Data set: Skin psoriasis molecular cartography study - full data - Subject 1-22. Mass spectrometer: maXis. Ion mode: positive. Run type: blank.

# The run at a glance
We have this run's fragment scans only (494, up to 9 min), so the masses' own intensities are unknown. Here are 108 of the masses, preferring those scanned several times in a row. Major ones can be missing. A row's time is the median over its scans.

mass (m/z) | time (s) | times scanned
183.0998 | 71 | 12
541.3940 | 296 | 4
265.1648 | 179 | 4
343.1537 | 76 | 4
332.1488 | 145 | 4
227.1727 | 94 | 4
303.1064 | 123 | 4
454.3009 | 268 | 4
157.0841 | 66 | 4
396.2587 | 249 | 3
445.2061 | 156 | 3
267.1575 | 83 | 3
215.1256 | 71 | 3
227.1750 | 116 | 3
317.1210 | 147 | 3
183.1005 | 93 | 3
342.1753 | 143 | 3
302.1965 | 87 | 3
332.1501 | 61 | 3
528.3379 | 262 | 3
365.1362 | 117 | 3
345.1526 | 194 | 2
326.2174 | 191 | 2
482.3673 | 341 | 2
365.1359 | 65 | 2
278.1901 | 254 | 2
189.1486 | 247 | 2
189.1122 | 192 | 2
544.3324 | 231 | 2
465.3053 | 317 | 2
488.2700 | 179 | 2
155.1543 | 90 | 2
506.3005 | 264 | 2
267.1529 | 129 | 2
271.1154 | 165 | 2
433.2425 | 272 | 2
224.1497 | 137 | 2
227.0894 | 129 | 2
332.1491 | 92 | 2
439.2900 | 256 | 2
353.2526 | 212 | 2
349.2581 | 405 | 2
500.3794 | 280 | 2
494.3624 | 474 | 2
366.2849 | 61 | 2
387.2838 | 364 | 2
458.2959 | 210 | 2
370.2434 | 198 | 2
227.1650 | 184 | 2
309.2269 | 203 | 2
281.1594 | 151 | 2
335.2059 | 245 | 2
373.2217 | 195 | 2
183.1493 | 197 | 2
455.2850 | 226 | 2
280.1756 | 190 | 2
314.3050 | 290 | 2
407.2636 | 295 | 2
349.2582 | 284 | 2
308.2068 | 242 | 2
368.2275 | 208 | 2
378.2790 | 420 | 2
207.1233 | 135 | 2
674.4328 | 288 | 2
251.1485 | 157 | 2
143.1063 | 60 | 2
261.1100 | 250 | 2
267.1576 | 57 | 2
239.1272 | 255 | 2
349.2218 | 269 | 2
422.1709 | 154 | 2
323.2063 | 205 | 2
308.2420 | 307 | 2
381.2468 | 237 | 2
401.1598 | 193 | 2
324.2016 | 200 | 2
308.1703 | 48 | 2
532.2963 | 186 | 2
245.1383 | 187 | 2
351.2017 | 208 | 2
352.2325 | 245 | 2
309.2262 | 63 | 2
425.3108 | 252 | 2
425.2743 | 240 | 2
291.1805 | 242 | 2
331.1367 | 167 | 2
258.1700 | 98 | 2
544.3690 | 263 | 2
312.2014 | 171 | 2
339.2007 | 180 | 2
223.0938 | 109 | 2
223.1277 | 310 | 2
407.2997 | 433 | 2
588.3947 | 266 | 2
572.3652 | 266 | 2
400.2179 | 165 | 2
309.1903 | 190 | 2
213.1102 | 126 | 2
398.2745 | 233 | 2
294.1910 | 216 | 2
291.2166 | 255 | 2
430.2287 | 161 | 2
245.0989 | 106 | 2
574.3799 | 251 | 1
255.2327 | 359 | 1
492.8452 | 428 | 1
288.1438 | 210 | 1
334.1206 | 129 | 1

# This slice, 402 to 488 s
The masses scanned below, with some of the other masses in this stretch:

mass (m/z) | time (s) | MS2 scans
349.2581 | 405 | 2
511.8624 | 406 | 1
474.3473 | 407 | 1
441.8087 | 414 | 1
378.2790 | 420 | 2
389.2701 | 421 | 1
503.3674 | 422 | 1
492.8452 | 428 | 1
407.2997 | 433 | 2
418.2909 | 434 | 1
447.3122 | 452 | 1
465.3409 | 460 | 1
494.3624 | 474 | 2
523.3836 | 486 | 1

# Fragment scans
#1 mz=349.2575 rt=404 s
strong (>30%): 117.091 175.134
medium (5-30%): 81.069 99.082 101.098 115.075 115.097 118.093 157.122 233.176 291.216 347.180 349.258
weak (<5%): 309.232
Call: Likely formula C18H36O6 ([M+H]+, ion C18H37O6+).
Candidates for C18H36O6 [M+H]+, with the chance of each: 0.23 CC1COC(C)COC(C)COC(C)COC(C)COC(C)CO1; 0.08 1,5,9,13,17,21-hexaoxacyclotetracosane, C1COCCCOCCCOCCCOCCCOCCCOC1; 0.69 none of these

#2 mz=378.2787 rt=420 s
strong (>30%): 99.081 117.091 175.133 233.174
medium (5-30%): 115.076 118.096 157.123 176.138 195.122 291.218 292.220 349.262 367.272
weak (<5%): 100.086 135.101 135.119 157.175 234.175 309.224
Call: Fragments with one fitting formula: 157.123 C9H17O2+, 115.076 C6H11O2+, 99.081 C6H11O+.

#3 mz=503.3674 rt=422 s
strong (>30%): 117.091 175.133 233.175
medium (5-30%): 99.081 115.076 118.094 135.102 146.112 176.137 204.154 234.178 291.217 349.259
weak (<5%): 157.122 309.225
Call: Ranked ion formulas (unconfirmed): C26H51N2O7+ 0.14.

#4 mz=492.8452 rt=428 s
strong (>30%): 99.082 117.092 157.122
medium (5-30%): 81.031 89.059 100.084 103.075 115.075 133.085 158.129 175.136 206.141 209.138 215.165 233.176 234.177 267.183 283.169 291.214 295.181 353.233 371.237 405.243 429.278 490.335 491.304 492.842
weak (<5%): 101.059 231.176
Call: Fragments with one fitting formula: 117.092 C6H13O2+, 89.059 C4H9O2+.

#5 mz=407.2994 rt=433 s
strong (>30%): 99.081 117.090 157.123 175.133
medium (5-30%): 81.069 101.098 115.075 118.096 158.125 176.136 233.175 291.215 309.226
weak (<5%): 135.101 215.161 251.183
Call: Composition C21H43O7+; not identified further. Class: Organooxygen compounds.
Candidates, with the chance of each: 0.07 PPG (7), CC(O)COC(C)COC(C)COC(C)COC(C)COC(C)COC(C)CO as [M+H-H2O]+; 0.03 C=CCOCC(C)OCC(C)OCC(C)OCC(C)OCC(C)OCC(C)O as [M+H]+; 0.90 none of these

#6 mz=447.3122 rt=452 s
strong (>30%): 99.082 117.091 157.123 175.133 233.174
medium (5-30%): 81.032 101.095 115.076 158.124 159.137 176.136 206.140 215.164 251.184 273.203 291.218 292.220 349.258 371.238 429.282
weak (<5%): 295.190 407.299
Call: Fragments with one fitting formula: 115.076 C6H11O2+, 99.082 C6H11O+.

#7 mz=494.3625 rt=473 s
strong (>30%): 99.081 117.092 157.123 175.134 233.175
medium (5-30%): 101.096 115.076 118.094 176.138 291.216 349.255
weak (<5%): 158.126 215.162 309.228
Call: Fragments with one fitting formula: 157.123 C9H17O2+, 117.092 C6H13O2+.

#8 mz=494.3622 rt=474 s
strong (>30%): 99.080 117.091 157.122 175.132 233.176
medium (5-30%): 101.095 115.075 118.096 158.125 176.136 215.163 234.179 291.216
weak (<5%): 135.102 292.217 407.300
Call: Ranked ion formulas (unconfirmed): C25H53NO6P+ 0.22.

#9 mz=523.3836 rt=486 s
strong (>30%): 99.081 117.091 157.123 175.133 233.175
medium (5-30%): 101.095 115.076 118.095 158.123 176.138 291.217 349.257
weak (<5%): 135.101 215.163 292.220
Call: Likely formula C27H54O9 ([M+H]+, ion C27H55O9+). Class: Organooxygen compounds.

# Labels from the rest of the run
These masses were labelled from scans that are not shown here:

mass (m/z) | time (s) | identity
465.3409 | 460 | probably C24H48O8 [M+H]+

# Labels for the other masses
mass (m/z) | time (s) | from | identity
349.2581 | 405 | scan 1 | probably C18H36O6 [M+H]+
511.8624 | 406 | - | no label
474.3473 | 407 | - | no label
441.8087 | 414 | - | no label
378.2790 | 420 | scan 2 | no label
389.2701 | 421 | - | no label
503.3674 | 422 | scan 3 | no label
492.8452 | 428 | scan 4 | no label
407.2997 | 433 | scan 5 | C21H43O7+
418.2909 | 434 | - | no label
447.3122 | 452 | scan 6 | no label
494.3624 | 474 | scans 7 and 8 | no label
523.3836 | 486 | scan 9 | probably C27H54O9 [M+H]+